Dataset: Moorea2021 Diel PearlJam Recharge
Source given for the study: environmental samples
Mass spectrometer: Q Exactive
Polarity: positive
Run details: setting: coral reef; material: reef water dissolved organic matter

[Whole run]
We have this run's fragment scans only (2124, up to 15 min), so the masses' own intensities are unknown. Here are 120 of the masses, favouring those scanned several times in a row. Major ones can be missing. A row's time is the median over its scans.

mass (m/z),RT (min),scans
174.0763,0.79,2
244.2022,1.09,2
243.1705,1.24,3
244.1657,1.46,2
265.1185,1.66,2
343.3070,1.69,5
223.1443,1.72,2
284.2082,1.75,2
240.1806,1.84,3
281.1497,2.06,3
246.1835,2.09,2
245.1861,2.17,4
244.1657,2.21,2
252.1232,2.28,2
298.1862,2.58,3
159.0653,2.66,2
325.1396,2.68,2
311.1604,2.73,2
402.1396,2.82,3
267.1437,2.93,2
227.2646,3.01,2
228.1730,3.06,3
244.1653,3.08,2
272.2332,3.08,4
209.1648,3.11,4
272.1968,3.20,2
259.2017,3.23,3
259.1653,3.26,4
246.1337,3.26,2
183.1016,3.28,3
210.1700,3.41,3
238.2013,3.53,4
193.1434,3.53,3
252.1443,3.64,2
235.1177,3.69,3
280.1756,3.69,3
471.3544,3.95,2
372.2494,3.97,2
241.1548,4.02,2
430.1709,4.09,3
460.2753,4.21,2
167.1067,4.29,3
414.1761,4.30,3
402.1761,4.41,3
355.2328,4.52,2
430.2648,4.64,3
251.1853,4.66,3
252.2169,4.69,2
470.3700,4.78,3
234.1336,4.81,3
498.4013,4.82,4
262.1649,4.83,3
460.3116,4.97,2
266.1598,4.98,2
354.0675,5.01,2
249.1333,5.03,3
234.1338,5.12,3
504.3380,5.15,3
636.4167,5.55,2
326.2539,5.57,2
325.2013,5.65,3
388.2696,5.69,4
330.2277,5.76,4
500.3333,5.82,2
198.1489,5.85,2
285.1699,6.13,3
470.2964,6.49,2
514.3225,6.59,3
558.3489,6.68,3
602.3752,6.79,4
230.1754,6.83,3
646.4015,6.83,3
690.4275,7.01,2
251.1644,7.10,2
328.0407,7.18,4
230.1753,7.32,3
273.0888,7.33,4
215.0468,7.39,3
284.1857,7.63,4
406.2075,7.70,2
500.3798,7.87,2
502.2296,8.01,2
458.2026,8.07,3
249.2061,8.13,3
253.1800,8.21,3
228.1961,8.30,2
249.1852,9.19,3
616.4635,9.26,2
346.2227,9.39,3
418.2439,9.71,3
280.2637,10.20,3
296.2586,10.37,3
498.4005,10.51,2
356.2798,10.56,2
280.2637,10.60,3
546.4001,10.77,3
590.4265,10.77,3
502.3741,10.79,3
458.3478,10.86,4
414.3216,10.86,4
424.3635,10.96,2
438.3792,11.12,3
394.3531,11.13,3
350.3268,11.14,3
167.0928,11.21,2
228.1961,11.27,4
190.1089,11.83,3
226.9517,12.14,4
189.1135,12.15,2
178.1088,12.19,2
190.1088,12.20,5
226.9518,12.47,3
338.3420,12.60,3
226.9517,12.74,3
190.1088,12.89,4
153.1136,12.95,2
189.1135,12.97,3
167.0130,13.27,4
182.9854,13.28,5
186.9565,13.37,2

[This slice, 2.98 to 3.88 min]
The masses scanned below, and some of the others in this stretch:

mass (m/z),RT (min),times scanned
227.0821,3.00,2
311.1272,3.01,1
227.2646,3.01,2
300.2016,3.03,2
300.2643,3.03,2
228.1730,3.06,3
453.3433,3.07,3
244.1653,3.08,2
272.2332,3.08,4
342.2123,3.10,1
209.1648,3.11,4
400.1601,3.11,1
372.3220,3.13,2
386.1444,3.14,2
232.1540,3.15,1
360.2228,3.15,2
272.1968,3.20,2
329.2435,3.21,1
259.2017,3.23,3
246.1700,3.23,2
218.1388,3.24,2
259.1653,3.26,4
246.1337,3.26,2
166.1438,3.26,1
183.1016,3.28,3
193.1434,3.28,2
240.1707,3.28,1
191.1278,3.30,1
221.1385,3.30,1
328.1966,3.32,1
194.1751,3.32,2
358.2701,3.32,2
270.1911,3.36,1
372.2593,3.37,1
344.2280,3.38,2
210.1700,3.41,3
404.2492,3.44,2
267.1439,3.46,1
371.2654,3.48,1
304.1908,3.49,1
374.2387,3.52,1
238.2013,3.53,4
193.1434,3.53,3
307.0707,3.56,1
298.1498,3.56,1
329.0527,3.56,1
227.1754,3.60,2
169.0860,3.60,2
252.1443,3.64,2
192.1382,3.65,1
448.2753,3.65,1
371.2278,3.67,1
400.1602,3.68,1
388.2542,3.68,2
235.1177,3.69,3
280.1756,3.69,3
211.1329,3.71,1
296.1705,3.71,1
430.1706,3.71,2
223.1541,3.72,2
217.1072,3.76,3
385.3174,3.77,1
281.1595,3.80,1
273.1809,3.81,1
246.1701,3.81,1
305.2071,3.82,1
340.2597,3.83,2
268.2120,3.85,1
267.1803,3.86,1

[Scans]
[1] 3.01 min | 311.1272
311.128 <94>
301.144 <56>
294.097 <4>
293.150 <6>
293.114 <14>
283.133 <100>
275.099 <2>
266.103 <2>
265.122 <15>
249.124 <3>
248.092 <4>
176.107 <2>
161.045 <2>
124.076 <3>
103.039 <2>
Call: The ion is C19H19O4+.
Assigned peaks:
m/z 311.128 C19H19O4+ precursor
m/z 283.133 C18H19O3+
m/z 265.122 C18H17O2+

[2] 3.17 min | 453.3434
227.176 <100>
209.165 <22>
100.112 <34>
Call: The ion is C24H45N4O4+.
Assigned peaks:
m/z 227.176 C12H23N2O2+
m/z 209.165 C12H21N2O+
m/z 100.112 C6H14N+

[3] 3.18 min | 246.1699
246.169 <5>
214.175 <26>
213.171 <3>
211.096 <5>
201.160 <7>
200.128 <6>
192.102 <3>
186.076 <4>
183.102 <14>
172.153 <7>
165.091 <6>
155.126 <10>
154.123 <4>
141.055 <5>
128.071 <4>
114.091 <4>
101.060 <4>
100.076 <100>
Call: The ion is C12H24NO4+.
Assigned peaks:
m/z 246.169 C12H24NO4+ precursor
m/z 200.128 C10H18NO3+
m/z 183.102 C10H15O3+
m/z 165.091 C10H13O2+
m/z 154.123 C9H16NO+
m/z 100.076 C5H10NO+

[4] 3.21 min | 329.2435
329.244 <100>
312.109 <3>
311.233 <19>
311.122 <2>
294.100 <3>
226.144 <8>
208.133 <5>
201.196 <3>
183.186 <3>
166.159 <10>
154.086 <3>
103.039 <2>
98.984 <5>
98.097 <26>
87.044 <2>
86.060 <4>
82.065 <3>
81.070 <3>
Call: Ion C17H33N2O4+, likely [M+H]+ of C17H32N2O4; structure open.
Assigned peaks:
m/z 329.244 C17H33N2O4+ precursor
m/z 311.233 C17H31N2O3+
m/z 226.144 C12H20NO3+
m/z 201.196 C11H25N2O+
m/z 183.186 C11H23N2+
m/z 166.159 C11H20N+
m/z 154.086 C8H12NO2+
m/z 103.039 C4H7O3+
m/z 98.097 C6H12N+
m/z 87.044 C4H7O2+
m/z 86.060 C4H8NO+
m/z 82.065 C5H8N+
m/z 81.070 C6H9+

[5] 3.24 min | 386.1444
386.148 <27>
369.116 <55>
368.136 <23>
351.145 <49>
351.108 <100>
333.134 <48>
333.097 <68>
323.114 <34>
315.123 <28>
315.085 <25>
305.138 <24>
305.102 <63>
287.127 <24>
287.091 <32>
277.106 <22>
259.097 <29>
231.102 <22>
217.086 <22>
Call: Ion C17H24NO9+, likely [M+NH4]+ of C17H20O9; structure open.
Assigned peaks:
m/z 386.148 C17H24NO9+ precursor
m/z 351.108 C17H19O8+
m/z 333.097 C17H17O7+
m/z 323.114 C16H19O7+
m/z 315.085 C17H15O6+
m/z 305.102 C16H17O6+
m/z 287.091 C16H15O5+
m/z 259.097 C15H15O4+
m/z 231.102 C14H15O3+
m/z 217.086 C13H13O3+

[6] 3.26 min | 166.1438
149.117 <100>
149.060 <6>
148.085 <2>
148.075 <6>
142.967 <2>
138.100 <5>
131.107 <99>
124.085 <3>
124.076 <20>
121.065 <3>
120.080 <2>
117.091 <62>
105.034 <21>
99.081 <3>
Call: Ion C7H20NO3+, likely [M+NH4]+ of C7H16O3; structure open.
Assigned peaks:
m/z 149.117 C7H17O3+
m/z 131.107 C7H15O2+
m/z 117.091 C6H13O2+

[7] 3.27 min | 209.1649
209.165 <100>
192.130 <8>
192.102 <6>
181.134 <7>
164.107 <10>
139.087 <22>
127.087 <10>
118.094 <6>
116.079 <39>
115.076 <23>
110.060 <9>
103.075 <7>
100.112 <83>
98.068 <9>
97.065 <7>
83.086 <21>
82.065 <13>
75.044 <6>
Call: The ion is C12H21N2O+.
Assigned peaks:
m/z 209.165 C12H21N2O+ precursor
m/z 181.134 C10H17N2O+
m/z 164.107 C10H14NO+
m/z 139.087 C7H11N2O+
m/z 127.087 C6H11N2O+
m/z 110.060 C6H8NO+
m/z 100.112 C6H14N+
m/z 97.065 C6H9O+
m/z 83.086 C6H11+
m/z 82.065 C5H8N+

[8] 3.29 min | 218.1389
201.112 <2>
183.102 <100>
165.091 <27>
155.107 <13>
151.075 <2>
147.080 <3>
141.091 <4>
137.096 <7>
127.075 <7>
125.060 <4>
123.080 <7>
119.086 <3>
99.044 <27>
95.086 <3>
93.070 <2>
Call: Ion C10H20NO4+, likely [M+NH4]+ of C10H16O4; structure open.
Candidates for C10H16O4 [M+NH4]+, with the chance of each:
6,9-dioxo-decanoic acid, CC(=O)CCC(=O)CCCCC(=O)O (18%)
something else (82%)
Assigned peaks:
m/z 183.102 C10H15O3+
m/z 165.091 C10H13O2+
m/z 155.107 C9H15O2+
m/z 141.091 C8H13O2+
m/z 137.096 C9H13O+
m/z 127.075 C7H11O2+
m/z 123.080 C8H11O+
m/z 99.044 C5H7O2+

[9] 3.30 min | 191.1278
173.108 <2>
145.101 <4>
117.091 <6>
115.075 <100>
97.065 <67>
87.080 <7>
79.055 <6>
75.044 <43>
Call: The ion is C9H19O4+.
Assigned peaks:
m/z 117.091 C6H13O2+
m/z 115.075 C6H11O2+
m/z 97.065 C6H9O+
m/z 87.080 C5H11O+
m/z 79.055 C6H7+
m/z 75.044 C3H7O2+

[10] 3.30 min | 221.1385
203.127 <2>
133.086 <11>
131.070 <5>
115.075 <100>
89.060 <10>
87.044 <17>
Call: Ion C10H21O5+, likely [M+H]+ of C10H20O5; structure open. Class: Organooxygen compounds.
Candidates for C10H20O5 [M+H]+, with the chance of each:
4-[2-[2-(2-hydroxyethoxy)ethoxy]ethoxy]butan-2-one, CC(=O)CCOCCOCCOCCO (46%)
2-[2-[2-(2-ethenoxyethoxy)ethoxy]ethoxy]ethanol, C=COCCOCCOCCOCCO (9%)
something else (45%)
Assigned peaks:
m/z 133.086 C6H13O3+
m/z 131.070 C6H11O3+
m/z 115.075 C6H11O2+
m/z 89.060 C4H9O2+
m/z 87.044 C4H7O2+

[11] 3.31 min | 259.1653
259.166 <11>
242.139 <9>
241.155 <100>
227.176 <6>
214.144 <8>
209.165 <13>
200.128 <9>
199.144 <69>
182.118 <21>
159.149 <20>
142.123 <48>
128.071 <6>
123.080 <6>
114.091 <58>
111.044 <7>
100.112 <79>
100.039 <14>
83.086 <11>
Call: Ion C12H23N2O4+, likely [M+H]+ of C12H22N2O4; structure open.
Candidates for C12H22N2O4 [M+H]+, with the chance of each:
CC(=O)NCCCCCCNC(=O)CCC(=O)O (in silico) (17%)
something else (83%)
Assigned peaks:
m/z 259.166 C12H23N2O4+ precursor
m/z 242.139 C12H20NO4+
m/z 241.155 C12H21N2O3+
m/z 214.144 C11H20NO3+
m/z 200.128 C10H18NO3+
m/z 199.144 C10H19N2O2+
m/z 182.118 C10H16NO2+
m/z 159.149 C8H19N2O+
m/z 142.123 C8H16NO+
m/z 128.071 C6H10NO2+
m/z 123.080 C8H11O+
m/z 114.091 C6H12NO+
m/z 111.044 C6H7O2+
m/z 100.112 C6H14N+
m/z 100.039 C4H6NO2+
m/z 83.086 C6H11+

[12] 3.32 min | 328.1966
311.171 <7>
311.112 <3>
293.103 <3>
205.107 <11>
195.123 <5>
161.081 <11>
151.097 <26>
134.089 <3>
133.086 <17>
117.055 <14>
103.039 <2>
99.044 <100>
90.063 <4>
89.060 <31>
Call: Ion C13H30NO8+, likely [M+NH4]+ of C13H26O8; structure open.
Assigned peaks:
m/z 311.171 C13H27O8+
m/z 195.123 C8H19O5+
m/z 161.081 C7H13O4+
m/z 151.097 C6H15O4+
m/z 133.086 C6H13O3+
m/z 117.055 C5H9O3+
m/z 99.044 C5H7O2+
m/z 89.060 C4H9O2+

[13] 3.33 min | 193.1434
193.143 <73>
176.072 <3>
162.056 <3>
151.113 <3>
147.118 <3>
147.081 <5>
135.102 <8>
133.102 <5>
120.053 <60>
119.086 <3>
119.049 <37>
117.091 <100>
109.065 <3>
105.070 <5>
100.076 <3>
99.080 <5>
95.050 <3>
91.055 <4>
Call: Ion C9H21O4+, likely [M+H]+ of C9H20O4; structure open. Class: Organooxygen compounds.
Candidates for C9H20O4 [M+H]+, with the chance of each:
3-[3-(3-hydroxypropoxy)propoxy]propan-1-ol, OCCCOCCCOCCCO (6%)
1-[2-(2-hydroxypropoxy)propoxy]propan-2-ol, CC(O)COCC(C)OCC(C)O (6%)
2-[2-(2-hydroxypropoxy)propoxy]propan-1-ol, CC(O)COC(C)COC(C)CO (4%)
2-[1-(2-hydroxypropoxy)propan-2-yloxy]propan-1-ol, CC(O)COCC(C)OC(C)CO (4%)
something else (80%)
Assigned peaks:
m/z 193.143 C9H21O4+ precursor
m/z 135.102 C6H15O3+
m/z 117.091 C6H13O2+
m/z 105.070 C8H9+
m/z 99.080 C6H11O+
m/z 91.055 C7H7+

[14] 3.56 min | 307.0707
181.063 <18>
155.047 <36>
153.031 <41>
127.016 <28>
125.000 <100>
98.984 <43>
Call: Ion C8H21O8P2+, likely [M+H]+ of C8H20O8P2; structure open. Class: Organic phosphoric acids and derivatives.
Candidates for C8H20O8P2 [M+H]+, with the chance of each:
CCOP(=O)(O)OCCOP(=O)(OCC)OCC (in silico) (10%)
CCOP(=O)(O)OC(C)OP(=O)(OCC)OCC (in silico) (3%)
something else (87%)
Assigned peaks:
m/z 181.063 C6H14O4P+
m/z 155.047 C4H12O4P+
m/z 153.031 C4H10O4P+
m/z 127.016 C2H8O4P+
m/z 125.000 C2H6O4P+
m/z 98.984 H4O4P+

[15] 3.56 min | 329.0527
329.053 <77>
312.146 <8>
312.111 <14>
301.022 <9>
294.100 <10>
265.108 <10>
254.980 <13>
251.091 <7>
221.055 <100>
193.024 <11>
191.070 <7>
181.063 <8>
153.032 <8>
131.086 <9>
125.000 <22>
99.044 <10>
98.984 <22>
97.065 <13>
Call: Elutes with scan 14, and together they fit one molecule, C8H20O8P2, as [M+H]+ there and [M+Na]+ here. The ion is then C8H20NaO8P2+.
Assigned peaks:
m/z 329.053 C8H20NaO8P2+ precursor
m/z 301.022 C6H16NaO8P2+
m/z 254.980 C4H10NaO7P2+
m/z 221.055 C6H15NaO5P+
m/z 193.024 C4H11NaO5P+
m/z 181.063 C6H14O4P+
m/z 153.032 C4H10O4P+
m/z 99.044 C5H7O2+
m/z 97.065 C6H9O+

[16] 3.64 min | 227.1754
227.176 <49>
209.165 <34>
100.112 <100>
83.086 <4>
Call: The ion is C12H23N2O2+.
Assigned peaks:
m/z 227.176 C12H23N2O2+ precursor
m/z 209.165 C12H21N2O+
m/z 100.112 C6H14N+

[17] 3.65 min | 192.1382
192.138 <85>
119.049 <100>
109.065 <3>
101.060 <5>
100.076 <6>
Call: The ion is C12H18NO+. Class: Benzene and substituted derivatives.
Assigned peaks:
m/z 192.138 C12H18NO+ precursor
m/z 119.049 C8H7O+
m/z 100.076 C5H10NO+

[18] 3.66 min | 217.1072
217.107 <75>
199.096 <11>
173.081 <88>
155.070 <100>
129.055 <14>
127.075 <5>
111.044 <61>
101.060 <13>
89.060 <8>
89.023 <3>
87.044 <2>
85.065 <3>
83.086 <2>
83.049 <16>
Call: The ion is C10H17O5+.
Assigned peaks:
m/z 217.107 C10H17O5+ precursor
m/z 199.096 C10H15O4+
m/z 173.081 C8H13O4+
m/z 155.070 C8H11O3+
m/z 129.055 C6H9O3+
m/z 127.075 C7H11O2+
m/z 111.044 C6H7O2+
m/z 101.060 C5H9O2+
m/z 89.060 C4H9O2+
m/z 83.049 C5H7O+

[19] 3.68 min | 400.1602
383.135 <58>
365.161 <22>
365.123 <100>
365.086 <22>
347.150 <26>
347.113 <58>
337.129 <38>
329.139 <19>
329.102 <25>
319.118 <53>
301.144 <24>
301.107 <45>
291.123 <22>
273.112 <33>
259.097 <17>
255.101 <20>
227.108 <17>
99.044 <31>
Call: Ion C18H26NO9+, likely [M+NH4]+ of C18H22O9; structure open.
Assigned peaks:
m/z 383.135 C18H23O9+
m/z 365.123 C18H21O8+
m/z 347.113 C18H19O7+
m/z 337.129 C17H21O7+
m/z 329.102 C18H17O6+
m/z 319.118 C17H19O6+
m/z 301.107 C17H17O5+
m/z 291.123 C16H19O5+
m/z 273.112 C16H17O4+
m/z 259.097 C15H15O4+
m/z 227.108 C15H15O2+
m/z 99.044 C5H7O2+

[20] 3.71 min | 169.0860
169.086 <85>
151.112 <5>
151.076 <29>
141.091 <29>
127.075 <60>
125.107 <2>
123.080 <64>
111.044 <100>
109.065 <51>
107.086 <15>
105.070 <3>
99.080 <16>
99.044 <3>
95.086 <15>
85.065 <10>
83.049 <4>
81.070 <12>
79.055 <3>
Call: The ion is C9H13O3+.
Candidates for C9H12O3 [M+H]+, with the chance of each:
3-methyl-2-(3-oxobutyl)-2H-furan-5-one, CC(=O)CCC1OC(=O)C=C1C (18%)
Epoxyoxophorone, CC1(C)CC(=O)C2OC2(C)C1=O (4%)
2-(3-oxobutyl)cyclopentane-1,3-dione, CC(=O)CCC1C(=O)CCC1=O (3%)
CC(=O)CCC1=C(C)COC1=O (in silico) (3%)
something else (72%)
Assigned peaks:
m/z 169.086 C9H13O3+ precursor
m/z 151.076 C9H11O2+
m/z 141.091 C8H13O2+
m/z 127.075 C7H11O2+
m/z 123.080 C8H11O+
m/z 111.044 C6H7O2+
m/z 109.065 C7H9O+
m/z 107.086 C8H11+
m/z 99.080 C6H11O+
m/z 95.086 C7H11+
m/z 85.065 C5H9O+
m/z 81.070 C6H9+

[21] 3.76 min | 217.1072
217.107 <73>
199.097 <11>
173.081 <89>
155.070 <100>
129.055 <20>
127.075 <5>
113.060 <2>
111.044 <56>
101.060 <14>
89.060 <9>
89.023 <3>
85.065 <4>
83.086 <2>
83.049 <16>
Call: The ion is C10H17O5+.
Assigned peaks:
m/z 217.107 C10H17O5+ precursor
m/z 199.097 C10H15O4+
m/z 173.081 C8H13O4+
m/z 155.070 C8H11O3+
m/z 129.055 C6H9O3+
m/z 127.075 C7H11O2+
m/z 111.044 C6H7O2+
m/z 101.060 C5H9O2+
m/z 89.060 C4H9O2+
m/z 83.049 C5H7O+

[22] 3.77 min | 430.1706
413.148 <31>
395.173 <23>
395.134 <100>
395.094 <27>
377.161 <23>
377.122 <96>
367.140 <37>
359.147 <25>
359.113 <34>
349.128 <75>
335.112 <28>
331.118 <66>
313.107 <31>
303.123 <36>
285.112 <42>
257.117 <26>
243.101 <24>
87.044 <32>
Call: Ion C19H28NO10+, likely [M+NH4]+ of C19H24O10; structure open.
Assigned peaks:
m/z 395.134 C19H23O9+
m/z 377.122 C19H21O8+
m/z 367.140 C18H23O8+
m/z 359.113 C19H19O7+
m/z 349.128 C18H21O7+
m/z 335.112 C17H19O7+
m/z 331.118 C18H19O6+
m/z 313.107 C18H17O5+
m/z 303.123 C17H19O5+
m/z 285.112 C17H17O4+
m/z 257.117 C16H17O3+
m/z 87.044 C4H7O2+

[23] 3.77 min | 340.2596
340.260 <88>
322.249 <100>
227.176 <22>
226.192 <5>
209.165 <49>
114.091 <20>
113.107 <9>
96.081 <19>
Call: The ion is C18H34N3O3+. Class: Lactams.
Assigned peaks:
m/z 340.260 C18H34N3O3+ precursor
m/z 322.249 C18H32N3O2+
m/z 227.176 C12H23N2O2+
m/z 226.192 C12H24N3O+
m/z 209.165 C12H21N2O+
m/z 114.091 C6H12NO+
m/z 113.107 C6H13N2+
m/z 96.081 C6H10N+

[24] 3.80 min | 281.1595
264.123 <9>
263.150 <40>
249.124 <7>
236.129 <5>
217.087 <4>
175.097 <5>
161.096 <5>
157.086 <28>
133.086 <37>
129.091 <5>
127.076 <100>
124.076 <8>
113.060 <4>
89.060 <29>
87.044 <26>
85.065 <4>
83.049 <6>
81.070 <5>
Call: Ion C12H25O7+, likely [M+H]+ of C12H24O7; structure open.
Assigned peaks:
m/z 263.150 C12H23O6+
m/z 175.097 C8H15O4+
m/z 161.096 C11H13O+
m/z 133.086 C6H13O3+
m/z 129.091 C7H13O2+
m/z 127.076 C7H11O2+
m/z 113.060 C6H9O2+
m/z 89.060 C4H9O2+
m/z 87.044 C4H7O2+
m/z 85.065 C5H9O+
m/z 83.049 C5H7O+
m/z 81.070 C6H9+

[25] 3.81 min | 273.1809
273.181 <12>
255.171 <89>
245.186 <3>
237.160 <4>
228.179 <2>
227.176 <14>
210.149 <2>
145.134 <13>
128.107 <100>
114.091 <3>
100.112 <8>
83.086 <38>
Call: Ion C13H25N2O4+, likely [M+H]+ of C13H24N2O4; structure open.
Assigned peaks:
m/z 273.181 C13H25N2O4+ precursor
m/z 255.171 C13H23N2O3+
m/z 227.176 C12H23N2O2+
m/z 145.134 C7H17N2O+
m/z 128.107 C7H14NO+
m/z 100.112 C6H14N+
m/z 83.086 C6H11+

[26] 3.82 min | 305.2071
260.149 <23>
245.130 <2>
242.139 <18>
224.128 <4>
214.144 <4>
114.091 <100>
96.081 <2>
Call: The ion is C14H29N2O5+.
Candidates for C14H25NO5 [M+NH4]+, with the chance of each:
O=C(O)CCCCCCC(=O)NCCCCCC(=O)O (in silico) (12%)
something else (88%)
Assigned peaks:
m/z 260.149 C12H22NO5+
m/z 242.139 C12H20NO4+
m/z 114.091 C6H12NO+

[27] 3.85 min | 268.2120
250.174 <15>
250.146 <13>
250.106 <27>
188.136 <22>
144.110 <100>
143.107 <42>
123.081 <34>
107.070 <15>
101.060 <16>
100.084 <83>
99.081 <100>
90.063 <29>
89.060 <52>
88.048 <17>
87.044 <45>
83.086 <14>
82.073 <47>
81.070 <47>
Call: Best ion formula, uncertain: C12H30NO5+. This spectrum alone may not be enough to confirm it.

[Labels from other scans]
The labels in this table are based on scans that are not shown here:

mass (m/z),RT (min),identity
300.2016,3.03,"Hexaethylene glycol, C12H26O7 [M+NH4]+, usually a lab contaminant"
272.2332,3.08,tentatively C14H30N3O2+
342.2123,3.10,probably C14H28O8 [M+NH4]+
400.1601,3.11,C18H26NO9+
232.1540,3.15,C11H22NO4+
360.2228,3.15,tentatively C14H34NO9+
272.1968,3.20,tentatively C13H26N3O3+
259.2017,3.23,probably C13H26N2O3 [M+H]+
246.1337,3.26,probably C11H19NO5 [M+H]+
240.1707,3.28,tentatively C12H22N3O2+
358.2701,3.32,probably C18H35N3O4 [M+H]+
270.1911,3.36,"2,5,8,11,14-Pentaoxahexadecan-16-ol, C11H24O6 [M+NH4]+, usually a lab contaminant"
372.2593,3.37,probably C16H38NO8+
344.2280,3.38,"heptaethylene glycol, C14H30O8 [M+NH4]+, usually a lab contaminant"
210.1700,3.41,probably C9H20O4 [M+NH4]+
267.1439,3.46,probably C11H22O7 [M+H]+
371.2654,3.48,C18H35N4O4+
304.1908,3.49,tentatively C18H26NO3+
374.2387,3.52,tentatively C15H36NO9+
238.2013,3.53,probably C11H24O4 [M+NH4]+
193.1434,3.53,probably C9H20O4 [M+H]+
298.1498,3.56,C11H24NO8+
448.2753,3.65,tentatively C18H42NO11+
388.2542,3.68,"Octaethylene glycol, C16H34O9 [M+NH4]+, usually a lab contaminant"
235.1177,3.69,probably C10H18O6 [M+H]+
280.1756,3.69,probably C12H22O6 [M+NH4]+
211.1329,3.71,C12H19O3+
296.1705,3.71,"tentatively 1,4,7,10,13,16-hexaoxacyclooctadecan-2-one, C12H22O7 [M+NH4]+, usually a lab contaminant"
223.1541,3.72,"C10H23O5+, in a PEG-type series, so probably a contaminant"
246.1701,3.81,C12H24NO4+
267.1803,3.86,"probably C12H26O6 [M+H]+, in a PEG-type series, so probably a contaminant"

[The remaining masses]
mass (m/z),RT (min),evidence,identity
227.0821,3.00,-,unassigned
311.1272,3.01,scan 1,C19H19O4+
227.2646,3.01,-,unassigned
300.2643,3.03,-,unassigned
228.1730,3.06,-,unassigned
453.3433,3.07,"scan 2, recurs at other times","C24H45N4O4+ (perhaps background, or a peak's tail)"
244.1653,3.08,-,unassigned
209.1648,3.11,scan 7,C12H21N2O+
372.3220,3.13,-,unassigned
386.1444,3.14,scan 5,probably C17H20O9 [M+NH4]+
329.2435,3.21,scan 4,probably C17H32N2O4 [M+H]+
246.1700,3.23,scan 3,C12H24NO4+
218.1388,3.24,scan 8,probably C10H16O4 [M+NH4]+
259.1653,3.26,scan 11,probably C12H22N2O4 [M+H]+
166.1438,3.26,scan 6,probably C7H16O3 [M+NH4]+
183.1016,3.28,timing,probably [M+H-H2O]+ of the molecule that gives 218.1388 (C10H16O4)
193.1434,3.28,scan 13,probably C9H20O4 [M+H]+
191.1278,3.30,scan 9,C9H19O4+
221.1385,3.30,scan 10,probably C10H20O5 [M+H]+
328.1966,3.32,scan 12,"probably C13H26O8 [M+NH4]+, in a PEG-type series, so probably a contaminant"
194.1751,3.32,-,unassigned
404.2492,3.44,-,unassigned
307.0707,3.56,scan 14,probably C8H20O8P2 [M+H]+
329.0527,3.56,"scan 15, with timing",probably [M+Na]+ of the molecule that gives 307.0707 (C8H20O8P2)
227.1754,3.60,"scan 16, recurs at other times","C12H23N2O2+ (perhaps background, or a peak's tail)"
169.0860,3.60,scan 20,C9H13O3+
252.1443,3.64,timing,probably [M+NH4]+ of the molecule that gives 235.1177 (C10H18O6)
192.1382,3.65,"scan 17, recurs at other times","C12H18NO+ (perhaps background, or a peak's tail)"
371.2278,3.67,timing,"probably [M+H]+ of the molecule that gives 388.2542 (Octaethylene glycol), usually a lab contaminant"
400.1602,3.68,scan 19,probably C18H22O9 [M+NH4]+
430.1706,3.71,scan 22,probably C19H24O10 [M+NH4]+
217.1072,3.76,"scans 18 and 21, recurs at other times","C10H17O5+ (perhaps background, or a peak's tail)"
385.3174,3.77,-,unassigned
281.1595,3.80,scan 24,probably C12H24O7 [M+H]+
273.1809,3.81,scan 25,probably C13H24N2O4 [M+H]+
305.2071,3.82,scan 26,C14H29N2O5+
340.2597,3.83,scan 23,C18H34N3O3+
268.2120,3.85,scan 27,tentatively C12H30NO5+

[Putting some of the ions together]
- At 3.24 min, 2 masses probably come from one molecule, C10H16O4: 218.1388 [M+NH4]+ and 183.1016 [M+H-H2O]+.
- At 3.56 min, 2 masses probably come from one molecule, C8H20O8P2: 307.0707 [M+H]+ and 329.0527 [M+Na]+.
- At 3.68 min, 2 masses probably come from one molecule, Octaethylene glycol (C16H34O9), usually a lab contaminant: 388.2542 [M+NH4]+ and 371.2278 [M+H]+.
- At 3.69 min, 2 masses probably come from one molecule, C10H18O6: 235.1177 [M+H]+ and 252.1443 [M+NH4]+.